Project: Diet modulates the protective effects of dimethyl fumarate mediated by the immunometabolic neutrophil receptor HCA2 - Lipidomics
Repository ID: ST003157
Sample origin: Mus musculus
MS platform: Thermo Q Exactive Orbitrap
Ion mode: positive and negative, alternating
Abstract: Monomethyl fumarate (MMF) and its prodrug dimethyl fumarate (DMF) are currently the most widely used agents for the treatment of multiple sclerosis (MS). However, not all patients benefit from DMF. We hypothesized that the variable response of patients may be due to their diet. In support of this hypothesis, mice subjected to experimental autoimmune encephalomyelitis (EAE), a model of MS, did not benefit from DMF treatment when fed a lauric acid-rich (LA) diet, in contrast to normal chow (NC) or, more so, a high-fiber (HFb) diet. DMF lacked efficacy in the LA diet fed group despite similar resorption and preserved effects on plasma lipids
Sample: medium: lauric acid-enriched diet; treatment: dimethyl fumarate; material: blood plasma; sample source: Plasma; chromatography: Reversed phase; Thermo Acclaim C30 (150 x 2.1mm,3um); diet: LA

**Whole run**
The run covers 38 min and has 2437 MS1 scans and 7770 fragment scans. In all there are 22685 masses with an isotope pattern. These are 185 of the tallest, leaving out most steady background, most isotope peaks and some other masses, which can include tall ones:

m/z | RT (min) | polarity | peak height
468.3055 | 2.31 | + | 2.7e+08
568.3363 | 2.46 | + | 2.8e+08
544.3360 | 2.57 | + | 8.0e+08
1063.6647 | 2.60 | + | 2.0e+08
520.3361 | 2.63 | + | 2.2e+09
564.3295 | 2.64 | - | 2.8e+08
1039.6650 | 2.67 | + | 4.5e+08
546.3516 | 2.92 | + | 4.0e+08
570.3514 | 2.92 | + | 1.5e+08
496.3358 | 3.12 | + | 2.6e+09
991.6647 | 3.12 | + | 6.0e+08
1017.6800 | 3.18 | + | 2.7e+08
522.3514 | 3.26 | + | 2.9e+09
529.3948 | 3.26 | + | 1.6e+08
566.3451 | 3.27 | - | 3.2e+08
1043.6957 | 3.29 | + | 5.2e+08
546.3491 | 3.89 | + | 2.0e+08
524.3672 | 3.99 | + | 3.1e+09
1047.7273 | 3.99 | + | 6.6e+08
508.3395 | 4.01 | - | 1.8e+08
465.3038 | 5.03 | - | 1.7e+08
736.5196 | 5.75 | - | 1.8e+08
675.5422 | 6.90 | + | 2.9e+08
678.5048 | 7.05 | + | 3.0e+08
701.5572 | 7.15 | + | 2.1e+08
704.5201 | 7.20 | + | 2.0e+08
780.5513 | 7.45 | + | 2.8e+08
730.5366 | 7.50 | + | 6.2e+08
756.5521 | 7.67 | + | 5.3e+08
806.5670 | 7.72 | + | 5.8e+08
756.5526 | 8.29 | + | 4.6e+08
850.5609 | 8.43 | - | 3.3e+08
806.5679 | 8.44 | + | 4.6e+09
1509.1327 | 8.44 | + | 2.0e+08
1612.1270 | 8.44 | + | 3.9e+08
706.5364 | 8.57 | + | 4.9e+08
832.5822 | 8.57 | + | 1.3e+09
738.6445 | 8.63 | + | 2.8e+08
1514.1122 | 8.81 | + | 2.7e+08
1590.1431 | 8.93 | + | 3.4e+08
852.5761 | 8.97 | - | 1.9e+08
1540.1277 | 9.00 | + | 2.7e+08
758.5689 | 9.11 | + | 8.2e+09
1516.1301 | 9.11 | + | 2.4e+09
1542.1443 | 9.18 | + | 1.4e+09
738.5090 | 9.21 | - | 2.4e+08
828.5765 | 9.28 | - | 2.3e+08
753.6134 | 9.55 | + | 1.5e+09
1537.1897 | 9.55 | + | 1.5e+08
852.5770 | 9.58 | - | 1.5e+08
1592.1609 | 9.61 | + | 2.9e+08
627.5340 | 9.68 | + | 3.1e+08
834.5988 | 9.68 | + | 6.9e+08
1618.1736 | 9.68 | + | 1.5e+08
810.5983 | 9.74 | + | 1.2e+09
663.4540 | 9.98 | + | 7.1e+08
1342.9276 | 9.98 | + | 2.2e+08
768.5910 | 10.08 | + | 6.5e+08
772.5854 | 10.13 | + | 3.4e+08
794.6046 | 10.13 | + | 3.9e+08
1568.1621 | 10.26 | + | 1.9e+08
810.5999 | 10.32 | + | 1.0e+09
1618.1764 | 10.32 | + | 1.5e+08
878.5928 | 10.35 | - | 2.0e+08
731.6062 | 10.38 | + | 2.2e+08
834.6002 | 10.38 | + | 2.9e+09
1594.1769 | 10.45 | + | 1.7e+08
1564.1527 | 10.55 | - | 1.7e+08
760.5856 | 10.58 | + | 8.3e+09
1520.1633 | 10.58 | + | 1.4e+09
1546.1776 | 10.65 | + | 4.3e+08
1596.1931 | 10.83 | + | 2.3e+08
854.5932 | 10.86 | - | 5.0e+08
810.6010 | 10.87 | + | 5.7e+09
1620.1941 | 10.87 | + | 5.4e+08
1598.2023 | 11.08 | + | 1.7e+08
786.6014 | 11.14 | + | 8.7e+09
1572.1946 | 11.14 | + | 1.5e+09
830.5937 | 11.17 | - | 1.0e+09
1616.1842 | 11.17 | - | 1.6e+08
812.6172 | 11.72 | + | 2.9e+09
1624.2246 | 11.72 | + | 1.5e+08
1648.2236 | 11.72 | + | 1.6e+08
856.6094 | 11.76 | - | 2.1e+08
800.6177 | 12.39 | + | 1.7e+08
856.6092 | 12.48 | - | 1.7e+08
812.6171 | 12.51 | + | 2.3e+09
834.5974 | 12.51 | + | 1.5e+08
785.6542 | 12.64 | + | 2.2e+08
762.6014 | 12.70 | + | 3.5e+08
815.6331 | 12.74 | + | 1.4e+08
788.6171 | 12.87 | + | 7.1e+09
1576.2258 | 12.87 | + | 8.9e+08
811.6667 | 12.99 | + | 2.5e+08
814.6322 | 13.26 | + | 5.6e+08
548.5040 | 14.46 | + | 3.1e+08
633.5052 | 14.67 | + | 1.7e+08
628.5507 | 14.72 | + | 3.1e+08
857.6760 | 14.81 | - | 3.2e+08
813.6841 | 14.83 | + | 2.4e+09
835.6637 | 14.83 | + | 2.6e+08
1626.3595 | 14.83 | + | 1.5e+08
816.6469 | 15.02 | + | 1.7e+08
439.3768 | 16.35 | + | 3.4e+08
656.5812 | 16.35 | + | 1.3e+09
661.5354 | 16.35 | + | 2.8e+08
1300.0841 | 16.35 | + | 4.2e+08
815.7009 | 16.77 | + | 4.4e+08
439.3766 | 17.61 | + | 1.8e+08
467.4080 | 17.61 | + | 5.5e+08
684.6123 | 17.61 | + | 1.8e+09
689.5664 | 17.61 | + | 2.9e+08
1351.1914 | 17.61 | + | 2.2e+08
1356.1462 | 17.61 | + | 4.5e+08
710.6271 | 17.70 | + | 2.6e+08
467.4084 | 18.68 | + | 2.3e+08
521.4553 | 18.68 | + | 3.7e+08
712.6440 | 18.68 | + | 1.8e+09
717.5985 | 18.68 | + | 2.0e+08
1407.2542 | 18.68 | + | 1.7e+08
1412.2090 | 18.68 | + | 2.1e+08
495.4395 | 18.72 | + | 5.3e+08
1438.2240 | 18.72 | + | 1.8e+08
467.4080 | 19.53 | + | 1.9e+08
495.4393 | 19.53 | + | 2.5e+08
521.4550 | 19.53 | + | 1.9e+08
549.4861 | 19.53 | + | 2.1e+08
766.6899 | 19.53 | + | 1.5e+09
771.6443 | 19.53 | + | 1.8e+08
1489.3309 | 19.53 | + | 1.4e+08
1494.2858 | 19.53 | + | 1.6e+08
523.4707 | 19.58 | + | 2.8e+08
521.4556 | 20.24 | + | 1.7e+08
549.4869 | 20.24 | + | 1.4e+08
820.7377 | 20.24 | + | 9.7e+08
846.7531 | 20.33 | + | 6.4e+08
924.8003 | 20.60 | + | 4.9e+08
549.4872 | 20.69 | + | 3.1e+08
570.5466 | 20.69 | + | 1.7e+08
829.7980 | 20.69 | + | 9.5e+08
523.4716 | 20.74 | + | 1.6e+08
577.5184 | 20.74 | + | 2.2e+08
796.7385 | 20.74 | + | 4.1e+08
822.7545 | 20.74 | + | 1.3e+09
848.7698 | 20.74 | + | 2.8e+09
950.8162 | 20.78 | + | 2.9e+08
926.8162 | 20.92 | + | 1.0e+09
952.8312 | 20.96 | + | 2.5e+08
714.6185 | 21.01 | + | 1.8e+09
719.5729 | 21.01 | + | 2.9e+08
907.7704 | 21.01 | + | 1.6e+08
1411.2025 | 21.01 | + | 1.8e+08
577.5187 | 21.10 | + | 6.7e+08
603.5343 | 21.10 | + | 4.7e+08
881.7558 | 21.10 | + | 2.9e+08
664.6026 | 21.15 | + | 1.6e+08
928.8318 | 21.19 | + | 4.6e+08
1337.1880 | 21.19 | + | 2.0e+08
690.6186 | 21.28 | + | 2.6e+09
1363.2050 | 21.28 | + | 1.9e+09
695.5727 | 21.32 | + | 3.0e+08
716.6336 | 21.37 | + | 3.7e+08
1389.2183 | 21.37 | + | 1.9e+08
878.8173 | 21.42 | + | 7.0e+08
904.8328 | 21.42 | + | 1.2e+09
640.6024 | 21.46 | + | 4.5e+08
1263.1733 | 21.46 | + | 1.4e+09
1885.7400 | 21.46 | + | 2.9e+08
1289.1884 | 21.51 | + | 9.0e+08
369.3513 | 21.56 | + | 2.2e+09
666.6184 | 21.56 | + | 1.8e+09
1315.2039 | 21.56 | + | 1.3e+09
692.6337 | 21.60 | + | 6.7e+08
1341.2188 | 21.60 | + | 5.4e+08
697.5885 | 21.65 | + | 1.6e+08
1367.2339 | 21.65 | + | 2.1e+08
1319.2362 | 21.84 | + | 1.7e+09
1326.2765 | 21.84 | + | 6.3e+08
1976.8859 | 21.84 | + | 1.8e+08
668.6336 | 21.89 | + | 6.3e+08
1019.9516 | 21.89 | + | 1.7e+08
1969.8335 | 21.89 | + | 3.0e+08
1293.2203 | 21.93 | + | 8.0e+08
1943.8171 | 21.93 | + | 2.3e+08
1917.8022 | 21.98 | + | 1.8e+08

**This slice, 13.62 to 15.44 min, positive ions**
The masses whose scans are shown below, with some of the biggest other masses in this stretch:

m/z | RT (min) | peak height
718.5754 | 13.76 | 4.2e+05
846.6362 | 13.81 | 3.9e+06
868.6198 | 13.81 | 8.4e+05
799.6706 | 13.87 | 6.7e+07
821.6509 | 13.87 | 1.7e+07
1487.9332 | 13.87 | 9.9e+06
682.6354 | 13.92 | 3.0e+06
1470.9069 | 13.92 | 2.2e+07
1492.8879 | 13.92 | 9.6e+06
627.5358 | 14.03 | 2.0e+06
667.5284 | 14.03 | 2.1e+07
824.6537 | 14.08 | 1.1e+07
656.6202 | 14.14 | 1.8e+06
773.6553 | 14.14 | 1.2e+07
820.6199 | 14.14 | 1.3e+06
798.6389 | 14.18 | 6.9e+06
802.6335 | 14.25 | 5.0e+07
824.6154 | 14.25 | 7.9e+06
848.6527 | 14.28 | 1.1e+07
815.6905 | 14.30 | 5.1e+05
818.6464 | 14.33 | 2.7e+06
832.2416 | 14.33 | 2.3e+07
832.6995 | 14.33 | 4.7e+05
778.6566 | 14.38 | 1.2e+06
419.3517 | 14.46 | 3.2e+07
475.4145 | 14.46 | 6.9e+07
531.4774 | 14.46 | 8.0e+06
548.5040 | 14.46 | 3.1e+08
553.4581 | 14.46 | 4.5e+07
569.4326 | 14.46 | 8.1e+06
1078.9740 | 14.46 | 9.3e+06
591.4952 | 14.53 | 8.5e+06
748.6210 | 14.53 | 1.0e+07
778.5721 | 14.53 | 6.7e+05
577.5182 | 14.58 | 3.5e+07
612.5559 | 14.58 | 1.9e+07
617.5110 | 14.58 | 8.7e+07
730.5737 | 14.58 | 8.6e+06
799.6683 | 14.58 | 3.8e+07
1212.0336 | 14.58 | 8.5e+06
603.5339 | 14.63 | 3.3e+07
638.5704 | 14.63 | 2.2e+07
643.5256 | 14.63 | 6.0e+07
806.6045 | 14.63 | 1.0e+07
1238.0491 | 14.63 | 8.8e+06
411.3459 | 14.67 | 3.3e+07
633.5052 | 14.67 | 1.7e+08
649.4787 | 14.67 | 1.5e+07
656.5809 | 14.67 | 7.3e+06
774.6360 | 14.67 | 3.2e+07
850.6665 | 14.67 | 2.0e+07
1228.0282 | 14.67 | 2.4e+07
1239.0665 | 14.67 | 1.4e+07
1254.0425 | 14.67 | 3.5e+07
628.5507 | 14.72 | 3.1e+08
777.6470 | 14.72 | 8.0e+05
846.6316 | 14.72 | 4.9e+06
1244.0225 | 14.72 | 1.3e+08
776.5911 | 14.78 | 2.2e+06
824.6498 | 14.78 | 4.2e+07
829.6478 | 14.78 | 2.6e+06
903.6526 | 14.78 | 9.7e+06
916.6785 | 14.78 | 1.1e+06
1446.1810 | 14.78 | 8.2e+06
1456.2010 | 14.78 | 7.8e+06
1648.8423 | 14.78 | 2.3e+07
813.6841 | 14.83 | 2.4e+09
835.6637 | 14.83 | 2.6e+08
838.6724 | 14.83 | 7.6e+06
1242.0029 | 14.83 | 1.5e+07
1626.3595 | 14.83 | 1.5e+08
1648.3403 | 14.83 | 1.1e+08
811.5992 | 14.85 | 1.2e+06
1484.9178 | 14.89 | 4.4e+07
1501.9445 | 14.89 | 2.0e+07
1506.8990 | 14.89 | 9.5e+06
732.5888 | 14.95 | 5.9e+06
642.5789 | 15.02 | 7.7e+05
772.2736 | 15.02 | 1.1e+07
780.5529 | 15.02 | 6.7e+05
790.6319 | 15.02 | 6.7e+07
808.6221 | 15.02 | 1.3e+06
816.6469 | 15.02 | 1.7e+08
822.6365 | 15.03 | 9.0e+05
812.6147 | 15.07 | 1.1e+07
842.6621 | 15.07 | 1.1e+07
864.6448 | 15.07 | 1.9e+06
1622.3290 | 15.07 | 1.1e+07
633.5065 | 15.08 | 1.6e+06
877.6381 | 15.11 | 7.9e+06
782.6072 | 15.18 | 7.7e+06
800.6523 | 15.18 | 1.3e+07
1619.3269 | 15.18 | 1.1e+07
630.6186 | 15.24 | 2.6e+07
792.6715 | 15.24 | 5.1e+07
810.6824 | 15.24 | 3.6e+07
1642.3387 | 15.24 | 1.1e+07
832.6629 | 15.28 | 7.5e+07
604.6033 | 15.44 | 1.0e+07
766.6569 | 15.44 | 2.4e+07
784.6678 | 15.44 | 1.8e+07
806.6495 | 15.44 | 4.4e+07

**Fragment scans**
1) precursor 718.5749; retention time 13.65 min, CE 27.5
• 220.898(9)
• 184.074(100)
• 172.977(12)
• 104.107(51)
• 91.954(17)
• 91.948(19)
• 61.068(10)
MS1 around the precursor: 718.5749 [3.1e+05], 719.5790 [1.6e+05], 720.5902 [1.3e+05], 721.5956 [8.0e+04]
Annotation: [M+H]+ of PC O-32:1, C40H80NO7P (rule-based lipid annotation).

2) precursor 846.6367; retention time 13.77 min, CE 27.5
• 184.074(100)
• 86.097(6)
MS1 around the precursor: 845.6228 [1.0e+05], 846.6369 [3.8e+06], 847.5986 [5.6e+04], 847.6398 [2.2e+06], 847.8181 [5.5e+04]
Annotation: ether phosphatidylcholine; PC O-42:7; C50H88NO7P; [M+H]+. Only the total of carbons and double bonds is known.

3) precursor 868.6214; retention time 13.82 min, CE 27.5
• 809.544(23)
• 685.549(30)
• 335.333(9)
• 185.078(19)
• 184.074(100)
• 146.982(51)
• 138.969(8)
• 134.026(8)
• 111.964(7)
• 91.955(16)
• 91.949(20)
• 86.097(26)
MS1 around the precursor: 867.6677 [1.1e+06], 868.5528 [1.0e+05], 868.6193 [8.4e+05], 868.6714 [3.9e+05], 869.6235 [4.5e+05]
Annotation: Appears at about the same time as scan 2, and the two masses fit one molecule, C50H88NO7P, as [M+H]+ there and [M+Na]+ here. The ion is then C50H88NNaO7P+.

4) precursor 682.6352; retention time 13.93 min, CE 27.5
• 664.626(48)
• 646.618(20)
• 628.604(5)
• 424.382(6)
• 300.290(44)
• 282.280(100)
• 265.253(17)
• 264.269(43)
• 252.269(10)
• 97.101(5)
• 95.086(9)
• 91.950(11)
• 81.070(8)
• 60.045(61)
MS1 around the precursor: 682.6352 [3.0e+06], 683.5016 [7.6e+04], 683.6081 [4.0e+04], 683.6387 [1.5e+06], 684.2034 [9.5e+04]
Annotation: Likely formula C42H83NO5 ([M+H]+, ion C42H84NO5+). (p = 0.94)

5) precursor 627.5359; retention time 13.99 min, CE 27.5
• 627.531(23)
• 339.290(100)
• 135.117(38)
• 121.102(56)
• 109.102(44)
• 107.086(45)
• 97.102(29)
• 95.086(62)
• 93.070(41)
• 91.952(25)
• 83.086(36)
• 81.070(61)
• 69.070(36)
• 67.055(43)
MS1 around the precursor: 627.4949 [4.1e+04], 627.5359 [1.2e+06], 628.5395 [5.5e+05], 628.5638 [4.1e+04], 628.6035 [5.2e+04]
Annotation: Likely formula C41H72O5 ([M+H-H2O]+, ion C41H71O4+). (p = 0.96) Likely class: Glycerolipids.

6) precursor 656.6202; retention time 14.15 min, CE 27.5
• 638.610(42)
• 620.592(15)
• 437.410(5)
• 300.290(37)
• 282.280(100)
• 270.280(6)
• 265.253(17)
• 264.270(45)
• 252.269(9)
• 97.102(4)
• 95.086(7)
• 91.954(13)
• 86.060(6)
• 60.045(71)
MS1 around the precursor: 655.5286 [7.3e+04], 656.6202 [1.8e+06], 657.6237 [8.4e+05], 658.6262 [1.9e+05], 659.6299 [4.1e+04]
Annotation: Ion formula C40H82NO5+; adduct and structure open. (p = 1.00)

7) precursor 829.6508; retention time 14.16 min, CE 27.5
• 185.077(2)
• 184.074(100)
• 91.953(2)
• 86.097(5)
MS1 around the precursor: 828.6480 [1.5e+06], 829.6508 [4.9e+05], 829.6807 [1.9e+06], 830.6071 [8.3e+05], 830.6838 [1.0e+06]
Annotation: Best ion formula, uncertain: C47H91NO8P+. The spectrum may be mixed.

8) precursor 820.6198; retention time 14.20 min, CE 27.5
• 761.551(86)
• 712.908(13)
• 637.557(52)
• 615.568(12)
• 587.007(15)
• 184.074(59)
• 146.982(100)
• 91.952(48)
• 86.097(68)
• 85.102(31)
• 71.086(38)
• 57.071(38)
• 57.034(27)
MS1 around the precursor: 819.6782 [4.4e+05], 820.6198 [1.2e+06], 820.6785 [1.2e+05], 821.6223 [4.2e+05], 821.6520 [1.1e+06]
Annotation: [M+Na]+ of PC O-38:3, C46H88NO7P. This ion alone may not settle the call. (p = 0.90)

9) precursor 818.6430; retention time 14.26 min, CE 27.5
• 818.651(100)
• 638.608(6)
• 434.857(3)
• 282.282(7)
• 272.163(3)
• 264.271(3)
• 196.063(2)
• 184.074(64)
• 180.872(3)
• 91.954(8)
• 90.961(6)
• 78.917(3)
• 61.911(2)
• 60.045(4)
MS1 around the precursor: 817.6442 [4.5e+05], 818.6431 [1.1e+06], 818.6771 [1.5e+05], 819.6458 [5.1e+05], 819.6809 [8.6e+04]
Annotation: Best ion formula, uncertain: C47H90NNaO6P+. This ion alone may not settle the call. (p = 0.89)

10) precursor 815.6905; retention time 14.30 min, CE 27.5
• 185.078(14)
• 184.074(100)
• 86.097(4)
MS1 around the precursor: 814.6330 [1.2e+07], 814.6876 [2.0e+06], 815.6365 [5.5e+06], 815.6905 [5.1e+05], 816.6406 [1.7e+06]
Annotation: Probably SM 42:2;O2, C47H93N2O6P, as [M+H]+. The selected precursor is its M+2 isotope peak. (p = 0.87) The spectrum may be mixed.

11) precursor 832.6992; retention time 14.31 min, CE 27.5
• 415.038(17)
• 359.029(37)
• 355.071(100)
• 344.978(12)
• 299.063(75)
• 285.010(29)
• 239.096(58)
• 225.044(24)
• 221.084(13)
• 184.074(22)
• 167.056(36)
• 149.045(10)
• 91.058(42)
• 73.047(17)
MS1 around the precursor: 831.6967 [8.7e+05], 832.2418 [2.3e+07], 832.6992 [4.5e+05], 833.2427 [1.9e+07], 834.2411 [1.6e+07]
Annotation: Likely siloxane background ion. (p = 0.95) The spectrum may be mixed.

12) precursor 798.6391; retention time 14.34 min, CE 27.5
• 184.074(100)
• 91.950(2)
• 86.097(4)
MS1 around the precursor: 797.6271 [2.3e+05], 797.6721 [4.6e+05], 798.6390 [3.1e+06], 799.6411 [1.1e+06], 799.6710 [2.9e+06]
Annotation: Elutes with scan 8, and together they fit one molecule, C46H88NO7P, as [M+Na]+ there and [M+H]+ here. [M+H]+ of PC O-38:3, C46H88NO7P (rule-based lipid annotation).

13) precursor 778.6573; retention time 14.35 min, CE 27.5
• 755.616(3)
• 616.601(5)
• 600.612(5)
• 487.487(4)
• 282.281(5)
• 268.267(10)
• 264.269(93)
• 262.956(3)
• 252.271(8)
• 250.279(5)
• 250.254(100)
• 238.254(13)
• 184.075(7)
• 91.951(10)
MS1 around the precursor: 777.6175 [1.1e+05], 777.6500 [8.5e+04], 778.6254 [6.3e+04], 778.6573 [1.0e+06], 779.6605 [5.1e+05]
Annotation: Likely formula C47H89NO8 ([M+H-H2O]+, ion C47H88NO7+). (p = 0.97)

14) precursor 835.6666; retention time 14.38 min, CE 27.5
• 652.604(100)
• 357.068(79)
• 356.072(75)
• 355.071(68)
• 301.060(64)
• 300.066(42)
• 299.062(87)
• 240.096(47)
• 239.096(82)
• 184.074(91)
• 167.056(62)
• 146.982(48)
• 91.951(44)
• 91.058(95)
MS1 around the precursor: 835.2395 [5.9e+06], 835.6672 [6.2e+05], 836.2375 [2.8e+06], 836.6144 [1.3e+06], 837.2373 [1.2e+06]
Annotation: Ion formula C47H93N2NaO6P+; adduct and structure open. A better scan would help confirm this. The spectrum may be mixed.

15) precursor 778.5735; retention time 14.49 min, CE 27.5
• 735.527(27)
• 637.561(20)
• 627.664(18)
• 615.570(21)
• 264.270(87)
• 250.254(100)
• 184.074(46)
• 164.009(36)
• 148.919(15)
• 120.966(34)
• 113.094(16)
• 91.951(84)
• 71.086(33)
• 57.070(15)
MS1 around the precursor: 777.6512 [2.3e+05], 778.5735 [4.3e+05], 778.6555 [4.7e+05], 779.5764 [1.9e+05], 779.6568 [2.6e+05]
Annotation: Ion formula C43H82NNaO7P+; adduct and structure open. This ion alone may not settle the call. (p = 0.92)

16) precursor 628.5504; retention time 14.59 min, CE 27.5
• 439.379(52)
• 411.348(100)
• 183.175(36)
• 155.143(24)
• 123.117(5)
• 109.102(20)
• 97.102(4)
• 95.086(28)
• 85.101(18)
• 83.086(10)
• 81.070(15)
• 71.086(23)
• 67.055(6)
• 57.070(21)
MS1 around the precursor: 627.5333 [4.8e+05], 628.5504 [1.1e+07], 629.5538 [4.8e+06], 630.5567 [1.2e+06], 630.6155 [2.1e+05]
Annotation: [M+NH4]+ of TG 34:0, C37H70O6 (rule-based lipid annotation).

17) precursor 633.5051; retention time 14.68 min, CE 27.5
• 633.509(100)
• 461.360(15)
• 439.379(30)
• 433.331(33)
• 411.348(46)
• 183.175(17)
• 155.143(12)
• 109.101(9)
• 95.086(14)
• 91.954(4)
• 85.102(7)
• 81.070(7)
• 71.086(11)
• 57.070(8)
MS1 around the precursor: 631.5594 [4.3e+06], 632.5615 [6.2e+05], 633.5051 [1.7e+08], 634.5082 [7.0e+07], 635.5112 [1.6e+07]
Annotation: Comes out with scan 16, and together they fit one molecule, C37H70O6, as [M+NH4]+ there and [M+Na]+ here. That would make the ion C37H70NaO6+.

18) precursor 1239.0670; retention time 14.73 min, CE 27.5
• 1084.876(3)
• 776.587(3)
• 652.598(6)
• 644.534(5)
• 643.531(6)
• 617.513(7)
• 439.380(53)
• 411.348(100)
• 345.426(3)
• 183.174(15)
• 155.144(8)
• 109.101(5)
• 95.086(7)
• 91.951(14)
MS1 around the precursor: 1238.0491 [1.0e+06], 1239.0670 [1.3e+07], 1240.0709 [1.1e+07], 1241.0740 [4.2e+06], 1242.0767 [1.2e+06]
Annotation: Appears at about the same time as scan 16, and together they fit one molecule, C37H70O6, as [M+NH4]+ there and [2M+NH4]+ here. The ion is then C74H144NO12+.

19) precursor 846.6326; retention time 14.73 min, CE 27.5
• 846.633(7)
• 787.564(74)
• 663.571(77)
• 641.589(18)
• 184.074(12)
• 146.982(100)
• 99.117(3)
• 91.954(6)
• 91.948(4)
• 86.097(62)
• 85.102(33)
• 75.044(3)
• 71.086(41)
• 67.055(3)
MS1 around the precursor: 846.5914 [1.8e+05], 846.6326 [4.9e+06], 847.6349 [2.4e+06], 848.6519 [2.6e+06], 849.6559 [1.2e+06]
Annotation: Likely formula C48H90NO7P ([M+Na]+, ion C48H90NNaO7P+). (p = 0.90)

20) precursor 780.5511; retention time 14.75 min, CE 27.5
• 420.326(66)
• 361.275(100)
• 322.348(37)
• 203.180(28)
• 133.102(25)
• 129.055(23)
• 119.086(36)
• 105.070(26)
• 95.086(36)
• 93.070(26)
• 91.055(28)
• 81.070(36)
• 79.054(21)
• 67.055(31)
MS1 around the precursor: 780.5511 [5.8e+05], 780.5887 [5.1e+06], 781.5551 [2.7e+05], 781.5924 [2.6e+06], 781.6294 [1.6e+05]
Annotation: Ion formula C44H79NO8P+; adduct and structure open. (p = 0.95)

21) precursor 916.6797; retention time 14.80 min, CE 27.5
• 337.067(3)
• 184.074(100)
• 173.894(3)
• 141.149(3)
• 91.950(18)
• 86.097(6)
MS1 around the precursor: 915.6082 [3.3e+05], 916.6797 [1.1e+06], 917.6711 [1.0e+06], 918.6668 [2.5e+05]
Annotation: phosphatidylcholine; PC 46:7; C54H94NO8P; [M+H]+.

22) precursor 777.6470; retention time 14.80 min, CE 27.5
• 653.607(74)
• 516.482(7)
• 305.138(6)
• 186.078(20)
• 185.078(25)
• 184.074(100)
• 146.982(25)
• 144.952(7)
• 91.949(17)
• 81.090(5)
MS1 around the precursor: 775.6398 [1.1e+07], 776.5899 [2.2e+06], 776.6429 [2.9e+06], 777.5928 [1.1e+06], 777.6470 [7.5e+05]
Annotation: A weak lead: PC O-35:1, C43H86NO7P, [M+NH4]+. The spectrum may be mixed.

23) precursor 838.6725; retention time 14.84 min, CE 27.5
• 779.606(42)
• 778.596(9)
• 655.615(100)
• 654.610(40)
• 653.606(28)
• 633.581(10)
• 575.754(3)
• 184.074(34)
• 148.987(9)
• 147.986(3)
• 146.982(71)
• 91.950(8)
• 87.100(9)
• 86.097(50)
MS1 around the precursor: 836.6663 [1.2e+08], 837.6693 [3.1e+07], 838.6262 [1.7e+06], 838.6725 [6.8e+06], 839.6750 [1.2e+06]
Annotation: Ion formula C46H94N3NaO6P+; adduct and structure open. This ion alone may not settle the call. (p = 0.91)

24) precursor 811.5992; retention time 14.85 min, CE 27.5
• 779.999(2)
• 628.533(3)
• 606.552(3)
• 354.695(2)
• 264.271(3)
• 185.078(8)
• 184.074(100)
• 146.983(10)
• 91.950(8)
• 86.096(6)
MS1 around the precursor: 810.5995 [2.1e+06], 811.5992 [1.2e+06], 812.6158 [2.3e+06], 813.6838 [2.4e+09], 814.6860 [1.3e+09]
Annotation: A weak lead: PC 38:4, C46H84NO8P, [M+H]+. The selected precursor is its M+1 isotope peak. (p = 0.67)

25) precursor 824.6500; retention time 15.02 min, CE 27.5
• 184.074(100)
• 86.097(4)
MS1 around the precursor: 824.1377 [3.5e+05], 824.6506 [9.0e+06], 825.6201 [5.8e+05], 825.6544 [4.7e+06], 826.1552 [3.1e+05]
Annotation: This mass peaks at the same time as that of scan 19, and the two masses fit one molecule, C48H90NO7P, as [M+Na]+ there and [M+H]+ here. [M+H]+ of PC O-40:4, C48H90NO7P. (p = 0.99)

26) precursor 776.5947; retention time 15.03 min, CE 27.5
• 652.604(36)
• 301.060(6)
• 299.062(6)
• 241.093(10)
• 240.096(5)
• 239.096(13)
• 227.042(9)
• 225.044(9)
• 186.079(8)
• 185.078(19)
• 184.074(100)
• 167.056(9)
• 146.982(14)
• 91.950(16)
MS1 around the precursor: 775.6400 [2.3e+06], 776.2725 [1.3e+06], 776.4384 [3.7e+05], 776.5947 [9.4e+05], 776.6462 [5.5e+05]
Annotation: Ion formula C44H84NNaO6P+; adduct and structure open. This ion alone may not settle the call. (p = 0.95)

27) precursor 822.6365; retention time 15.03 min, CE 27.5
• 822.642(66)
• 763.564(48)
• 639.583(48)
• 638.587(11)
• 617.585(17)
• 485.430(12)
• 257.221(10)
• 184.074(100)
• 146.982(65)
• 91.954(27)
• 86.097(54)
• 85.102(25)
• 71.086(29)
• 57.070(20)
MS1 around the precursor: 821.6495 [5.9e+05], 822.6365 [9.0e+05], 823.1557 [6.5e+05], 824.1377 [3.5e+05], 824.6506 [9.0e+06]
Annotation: Ion formula C46H90NNaO7P+; adduct and structure open. This ion alone may not settle the call. (p = 0.94)

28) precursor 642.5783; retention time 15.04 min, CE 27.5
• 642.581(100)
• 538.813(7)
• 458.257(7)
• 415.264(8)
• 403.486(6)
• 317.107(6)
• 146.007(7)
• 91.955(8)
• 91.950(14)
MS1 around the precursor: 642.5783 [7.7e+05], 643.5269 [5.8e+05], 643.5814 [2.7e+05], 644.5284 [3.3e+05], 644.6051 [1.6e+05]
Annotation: Ion formula C40H77NNaO3+; adduct and structure open. This ion alone may not settle the call.

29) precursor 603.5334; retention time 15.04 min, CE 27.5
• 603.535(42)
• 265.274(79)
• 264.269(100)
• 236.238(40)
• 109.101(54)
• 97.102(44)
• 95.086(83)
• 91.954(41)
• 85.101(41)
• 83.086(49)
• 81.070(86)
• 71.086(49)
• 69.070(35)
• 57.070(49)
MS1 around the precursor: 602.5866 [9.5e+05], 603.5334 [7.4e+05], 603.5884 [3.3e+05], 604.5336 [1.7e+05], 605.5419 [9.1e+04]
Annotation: Ion formula C39H71O4+; adduct and structure open. (p = 0.93)

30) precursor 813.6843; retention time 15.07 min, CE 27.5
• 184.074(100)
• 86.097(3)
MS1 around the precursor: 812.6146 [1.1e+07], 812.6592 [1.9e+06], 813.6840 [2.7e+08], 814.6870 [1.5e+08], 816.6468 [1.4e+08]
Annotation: This mass peaks at the same time as that of scan 14, and the two masses fit one molecule, C47H93N2O6P, as [M+Na]+ there and [M+H]+ here. [M+H]+ of SM 42:2;O2, C47H93N2O6P (rule-based lipid annotation).

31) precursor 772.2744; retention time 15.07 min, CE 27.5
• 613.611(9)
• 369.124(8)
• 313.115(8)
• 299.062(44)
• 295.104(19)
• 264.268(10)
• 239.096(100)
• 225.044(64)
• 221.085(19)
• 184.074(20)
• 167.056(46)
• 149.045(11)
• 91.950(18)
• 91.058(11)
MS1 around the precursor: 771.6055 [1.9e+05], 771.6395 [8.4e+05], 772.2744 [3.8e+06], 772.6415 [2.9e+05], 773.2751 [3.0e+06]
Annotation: Likely siloxane background ion. (p = 0.95)

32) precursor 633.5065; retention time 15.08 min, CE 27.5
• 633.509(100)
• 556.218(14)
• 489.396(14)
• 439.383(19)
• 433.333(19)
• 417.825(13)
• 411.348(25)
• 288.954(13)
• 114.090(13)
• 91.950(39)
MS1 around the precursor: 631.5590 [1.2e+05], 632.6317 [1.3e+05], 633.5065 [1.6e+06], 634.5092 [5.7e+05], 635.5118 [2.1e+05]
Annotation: Best ion formula, uncertain: C37H70NaO6+.

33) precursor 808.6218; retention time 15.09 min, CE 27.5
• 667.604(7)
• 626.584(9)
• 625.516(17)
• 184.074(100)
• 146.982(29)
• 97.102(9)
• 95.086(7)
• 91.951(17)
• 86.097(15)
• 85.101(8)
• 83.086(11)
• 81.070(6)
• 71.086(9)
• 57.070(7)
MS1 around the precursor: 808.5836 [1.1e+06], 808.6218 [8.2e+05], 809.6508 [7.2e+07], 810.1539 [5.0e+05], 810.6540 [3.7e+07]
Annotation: Best ion formula, uncertain: C45H88NNaO7P+. This ion alone may not settle the call. (p = 0.64) The spectrum may be mixed.

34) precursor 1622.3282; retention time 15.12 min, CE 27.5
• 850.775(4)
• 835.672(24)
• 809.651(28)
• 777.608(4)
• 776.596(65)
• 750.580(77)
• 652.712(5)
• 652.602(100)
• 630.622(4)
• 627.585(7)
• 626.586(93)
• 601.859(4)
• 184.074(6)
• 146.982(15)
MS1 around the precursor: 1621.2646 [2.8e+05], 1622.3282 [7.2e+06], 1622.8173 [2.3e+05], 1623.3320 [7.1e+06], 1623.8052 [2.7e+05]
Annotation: Best ion formula, uncertain: C94H183N4O12P2+. This ion alone may not settle the call. Much of the strong signal is not assigned to this ion.

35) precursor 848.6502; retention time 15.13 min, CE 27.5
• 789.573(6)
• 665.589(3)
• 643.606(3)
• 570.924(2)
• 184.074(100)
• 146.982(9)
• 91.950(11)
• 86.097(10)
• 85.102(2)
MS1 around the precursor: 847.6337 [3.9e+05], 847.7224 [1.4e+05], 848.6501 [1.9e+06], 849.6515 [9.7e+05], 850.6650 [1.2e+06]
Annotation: Likely formula C50H90NO7P ([M+H]+, ion C50H91NO7P+). (p = 0.82)

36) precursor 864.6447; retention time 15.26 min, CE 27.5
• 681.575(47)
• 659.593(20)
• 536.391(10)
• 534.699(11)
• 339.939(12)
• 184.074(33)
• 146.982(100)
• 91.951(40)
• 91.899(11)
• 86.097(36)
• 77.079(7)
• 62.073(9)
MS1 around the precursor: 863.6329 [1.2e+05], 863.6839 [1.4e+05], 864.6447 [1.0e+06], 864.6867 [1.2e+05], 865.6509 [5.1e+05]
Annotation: [M+Na]+ of PC 40:2, C48H92NO8P. This ion alone may not settle the call. (p = 0.91)

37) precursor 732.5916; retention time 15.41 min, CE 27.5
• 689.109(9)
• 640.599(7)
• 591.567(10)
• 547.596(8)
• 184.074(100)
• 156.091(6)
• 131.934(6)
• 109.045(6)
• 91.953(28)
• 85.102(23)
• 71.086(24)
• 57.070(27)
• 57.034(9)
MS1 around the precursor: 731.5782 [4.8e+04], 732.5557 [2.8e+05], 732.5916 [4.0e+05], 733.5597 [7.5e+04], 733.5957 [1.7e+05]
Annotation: Ion formula C41H83NO7P+; adduct and structure open. (p = 0.93) Likely class: Glycerophospholipids.

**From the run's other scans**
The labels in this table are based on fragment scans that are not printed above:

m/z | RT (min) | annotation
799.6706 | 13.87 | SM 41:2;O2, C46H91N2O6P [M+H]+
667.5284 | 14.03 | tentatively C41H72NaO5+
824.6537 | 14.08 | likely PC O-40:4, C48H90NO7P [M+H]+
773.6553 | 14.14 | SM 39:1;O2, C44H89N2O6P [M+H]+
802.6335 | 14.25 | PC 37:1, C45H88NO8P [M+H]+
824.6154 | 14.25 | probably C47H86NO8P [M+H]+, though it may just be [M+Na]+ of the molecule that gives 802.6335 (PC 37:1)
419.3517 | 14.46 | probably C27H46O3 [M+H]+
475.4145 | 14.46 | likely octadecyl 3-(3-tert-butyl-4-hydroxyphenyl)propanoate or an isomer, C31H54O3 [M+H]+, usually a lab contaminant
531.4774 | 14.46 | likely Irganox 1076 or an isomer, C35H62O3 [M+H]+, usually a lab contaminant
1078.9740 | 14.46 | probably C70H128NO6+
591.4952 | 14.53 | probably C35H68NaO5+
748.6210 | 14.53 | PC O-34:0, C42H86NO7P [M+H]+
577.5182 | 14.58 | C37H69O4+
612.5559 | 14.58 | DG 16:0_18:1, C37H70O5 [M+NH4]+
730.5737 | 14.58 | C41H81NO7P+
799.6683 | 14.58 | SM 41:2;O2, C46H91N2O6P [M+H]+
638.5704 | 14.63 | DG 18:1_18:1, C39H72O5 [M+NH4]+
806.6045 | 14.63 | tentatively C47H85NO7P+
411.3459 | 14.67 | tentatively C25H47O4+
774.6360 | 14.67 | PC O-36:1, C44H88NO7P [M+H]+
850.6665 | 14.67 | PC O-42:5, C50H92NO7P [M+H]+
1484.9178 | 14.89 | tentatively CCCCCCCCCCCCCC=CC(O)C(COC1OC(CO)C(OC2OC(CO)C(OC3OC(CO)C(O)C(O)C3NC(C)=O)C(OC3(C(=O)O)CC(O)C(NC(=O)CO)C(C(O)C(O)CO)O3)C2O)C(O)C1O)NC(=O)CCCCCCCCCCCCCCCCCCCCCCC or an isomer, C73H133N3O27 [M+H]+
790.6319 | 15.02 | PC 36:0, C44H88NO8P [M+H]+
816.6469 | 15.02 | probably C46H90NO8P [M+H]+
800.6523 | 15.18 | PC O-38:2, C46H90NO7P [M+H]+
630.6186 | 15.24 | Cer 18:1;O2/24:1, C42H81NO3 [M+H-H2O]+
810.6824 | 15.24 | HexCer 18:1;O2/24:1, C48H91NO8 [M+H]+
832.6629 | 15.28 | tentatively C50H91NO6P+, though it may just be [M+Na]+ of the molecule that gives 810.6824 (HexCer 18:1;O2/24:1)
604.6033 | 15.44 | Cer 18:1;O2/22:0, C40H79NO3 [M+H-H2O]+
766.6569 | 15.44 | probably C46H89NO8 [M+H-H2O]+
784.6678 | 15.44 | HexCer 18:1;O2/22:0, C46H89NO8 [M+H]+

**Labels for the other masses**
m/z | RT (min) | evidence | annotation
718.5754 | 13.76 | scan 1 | PC O-32:1, C40H80NO7P [M+H]+
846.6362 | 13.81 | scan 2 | PC O-42:7, C50H88NO7P [M+H]+
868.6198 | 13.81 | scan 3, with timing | probably [M+Na]+ of the molecule that gives 846.6362 (PC O-42:7)
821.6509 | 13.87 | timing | probably [M+Na]+ of the molecule that gives 799.6706 (SM 41:2;O2)
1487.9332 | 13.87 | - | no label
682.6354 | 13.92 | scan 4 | probably C42H83NO5 [M+H]+
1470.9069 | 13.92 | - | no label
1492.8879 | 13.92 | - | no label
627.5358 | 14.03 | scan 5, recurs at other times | probably C41H72O5 [M+H-H2O]+ (perhaps background, or a peak's tail)
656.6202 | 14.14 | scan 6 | C40H82NO5+
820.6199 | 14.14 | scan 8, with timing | probably [M+Na]+ of the molecule that gives 798.6389 (PC O-38:3)
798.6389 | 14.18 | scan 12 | PC O-38:3, C46H88NO7P [M+H]+
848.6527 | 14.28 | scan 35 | probably C50H90NO7P [M+H]+
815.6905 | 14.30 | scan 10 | perhaps an isotope peak of C47H94N2O6P+
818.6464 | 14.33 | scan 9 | tentatively C47H90NNaO6P+
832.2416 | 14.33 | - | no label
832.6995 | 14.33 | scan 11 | probably a siloxane background ion
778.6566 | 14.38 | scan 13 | probably C47H89NO8 [M+H-H2O]+
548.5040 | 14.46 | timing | probably [M+NH4]+ of the molecule that gives 531.4774 (likely Irganox 1076 or an isomer), usually a lab contaminant
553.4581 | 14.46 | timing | probably [M+Na]+ of the molecule that gives 531.4774 (likely Irganox 1076 or an isomer), usually a lab contaminant
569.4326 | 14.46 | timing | probably [M+K]+ of the molecule that gives 531.4774 (likely Irganox 1076 or an isomer), usually a lab contaminant
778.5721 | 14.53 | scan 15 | probably C43H82NNaO7P+
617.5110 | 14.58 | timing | probably [M+Na]+ of the molecule that gives 612.5559 (DG 16:0_18:1)
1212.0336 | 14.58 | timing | probably [2M+Na]+ of the molecule that gives 612.5559 (DG 16:0_18:1)
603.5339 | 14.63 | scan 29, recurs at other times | C39H71O4+ (perhaps background, or a peak's tail)
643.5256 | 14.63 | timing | probably [M+Na]+ of the molecule that gives 638.5704 (DG 18:1_18:1)
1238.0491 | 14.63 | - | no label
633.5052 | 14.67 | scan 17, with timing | probably [M+Na]+ of the molecule that gives 628.5507 (TG 34:0)
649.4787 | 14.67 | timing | probably [M+K]+ of the molecule that gives 628.5507 (TG 34:0)
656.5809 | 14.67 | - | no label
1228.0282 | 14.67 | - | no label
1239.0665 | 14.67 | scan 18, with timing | probably [2M+NH4]+ of the molecule that gives 628.5507 (TG 34:0)
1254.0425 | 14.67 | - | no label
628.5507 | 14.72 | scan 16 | TG 34:0, C37H70O6 [M+NH4]+
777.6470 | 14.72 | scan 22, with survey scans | probably an isotope peak of 774.6360, and not the ion that its scan alone suggests
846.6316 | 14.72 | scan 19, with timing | probably [M+Na]+ of the molecule that gives 824.6498 (PC O-40:4)
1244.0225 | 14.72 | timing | probably [2M+Na]+ of the molecule that gives 628.5507 (TG 34:0)
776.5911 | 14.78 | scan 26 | probably C44H84NNaO6P+
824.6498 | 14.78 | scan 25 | PC O-40:4, C48H90NO7P [M+H]+
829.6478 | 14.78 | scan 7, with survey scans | probably an isotope peak of 828.6446
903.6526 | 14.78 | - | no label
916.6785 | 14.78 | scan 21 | PC 46:7, C54H94NO8P [M+H]+
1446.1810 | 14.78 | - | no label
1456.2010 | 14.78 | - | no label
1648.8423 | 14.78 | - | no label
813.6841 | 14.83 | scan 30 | SM 42:2;O2, C47H93N2O6P [M+H]+
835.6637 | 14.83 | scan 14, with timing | probably [M+Na]+ of the molecule that gives 813.6841 (SM 42:2;O2)
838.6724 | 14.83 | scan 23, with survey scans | probably an isotope peak of 835.6637, and not the ion that its scan alone suggests
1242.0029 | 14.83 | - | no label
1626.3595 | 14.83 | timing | probably [2M+H]+ of the molecule that gives 813.6841 (SM 42:2;O2)
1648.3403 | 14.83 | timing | probably [2M+Na]+ of the molecule that gives 813.6841 (SM 42:2;O2)
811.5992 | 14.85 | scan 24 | perhaps an isotope peak of C46H85NO8P+
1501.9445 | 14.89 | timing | probably [M+NH4]+ of the molecule that gives 1484.9178 (C73H133N3O27)
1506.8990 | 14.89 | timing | probably [M+Na]+ of the molecule that gives 1484.9178 (C73H133N3O27)
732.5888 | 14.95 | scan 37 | C41H83NO7P+
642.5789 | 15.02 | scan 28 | probably C40H77NNaO3+
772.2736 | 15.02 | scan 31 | probably a siloxane background ion
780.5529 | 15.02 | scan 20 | C44H79NO8P+
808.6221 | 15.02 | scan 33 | tentatively C45H88NNaO7P+ (the spectrum may be mixed)
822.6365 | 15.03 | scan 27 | probably C46H90NNaO7P+
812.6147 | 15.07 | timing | probably [M+Na]+ of the molecule that gives 790.6319 (PC 36:0)
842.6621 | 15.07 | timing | probably [M+H]+ of the molecule that gives 864.6448 (likely PC 40:2)
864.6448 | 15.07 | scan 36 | likely PC 40:2, C48H92NO8P [M+Na]+
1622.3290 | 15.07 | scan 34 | tentatively C94H183N4O12P2+ (the spectrum may be mixed)
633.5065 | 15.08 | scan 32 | tentatively C37H70NaO6+
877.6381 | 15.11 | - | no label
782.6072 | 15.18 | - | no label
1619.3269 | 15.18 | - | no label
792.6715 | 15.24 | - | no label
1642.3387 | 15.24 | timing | probably [2M+Na]+ of the molecule that gives 810.6824 (HexCer 18:1;O2/24:1)
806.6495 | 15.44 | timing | probably [M+Na]+ of the molecule that gives 784.6678 (HexCer 18:1;O2/22:0)

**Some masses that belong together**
- At 13.81 min, 2 masses probably come from one molecule, PC O-42:7 (C50H88NO7P): 846.6362 [M+H]+ and 868.6198 [M+Na]+.
- At 13.87 min, 2 masses probably come from one molecule, SM 41:2;O2 (C46H91N2O6P): 799.6706 [M+H]+ and 821.6509 [M+Na]+.
- At 14.18 min, 2 masses probably come from one molecule, PC O-38:3 (C46H88NO7P): 798.6389 [M+H]+ and 820.6199 [M+Na]+.
- At 14.46 min, 4 masses probably come from one molecule, likely Irganox 1076 or an isomer (C35H62O3), usually a lab contaminant: 531.4774 [M+H]+, 553.4581 [M+Na]+, 548.5040 [M+NH4]+ and 569.4326 [M+K]+.
- At 14.58 min, 3 masses probably come from one molecule, DG 16:0_18:1 (C37H70O5): 612.5559 [M+NH4]+, 617.5110 [M+Na]+ and 1212.0336 [2M+Na]+.
- At 14.63 min, 2 masses probably come from one molecule, DG 18:1_18:1 (C39H72O5): 638.5704 [M+NH4]+ and 643.5256 [M+Na]+.
- At 14.72 min, 5 masses probably come from one molecule, TG 34:0 (C37H70O6): 628.5507 [M+NH4]+, 633.5052 [M+Na]+, 649.4787 [M+K]+, 1244.0225 [2M+Na]+ and 1239.0665 [2M+NH4]+.
- At 14.78 min, 2 masses probably come from one molecule, PC O-40:4 (C48H90NO7P): 824.6498 [M+H]+ and 846.6316 [M+Na]+.
- At 14.83 min, 4 masses probably come from one molecule, SM 42:2;O2 (C47H93N2O6P): 813.6841 [M+H]+, 835.6637 [M+Na]+, 1626.3595 [2M+H]+ and 1648.3403 [2M+Na]+.
- At 14.89 min, 3 masses probably come from one molecule, tentatively CCCCCCCCCCCCCC=CC(O)C(COC1OC(CO)C(OC2OC(CO)C(OC3OC(CO)C(O)C(O)C3NC(C)=O)C(OC3(C(=O)O)CC(O)C(NC(=O)CO)C(C(O)C(O)CO)O3)C2O)C(O)C1O)NC(=O)CCCCCCCCCCCCCCCCCCCCCCC or an isomer (C73H133N3O27): 1484.9178 [M+H]+, 1506.8990 [M+Na]+ and 1501.9445 [M+NH4]+.
- At 15.02 min, 2 masses probably come from one molecule, PC 36:0 (C44H88NO8P): 790.6319 [M+H]+ and 812.6147 [M+Na]+.
- At 15.07 min, 2 masses probably come from one molecule, likely PC 40:2 (C48H92NO8P): 864.6448 [M+Na]+ and 842.6621 [M+H]+.
- At 15.24 min, 2 masses probably come from one molecule, HexCer 18:1;O2/24:1 (C48H91NO8): 810.6824 [M+H]+ and 1642.3387 [2M+Na]+.
- At 15.44 min, 2 masses probably come from one molecule, HexCer 18:1;O2/22:0 (C46H89NO8): 784.6678 [M+H]+ and 806.6495 [M+Na]+.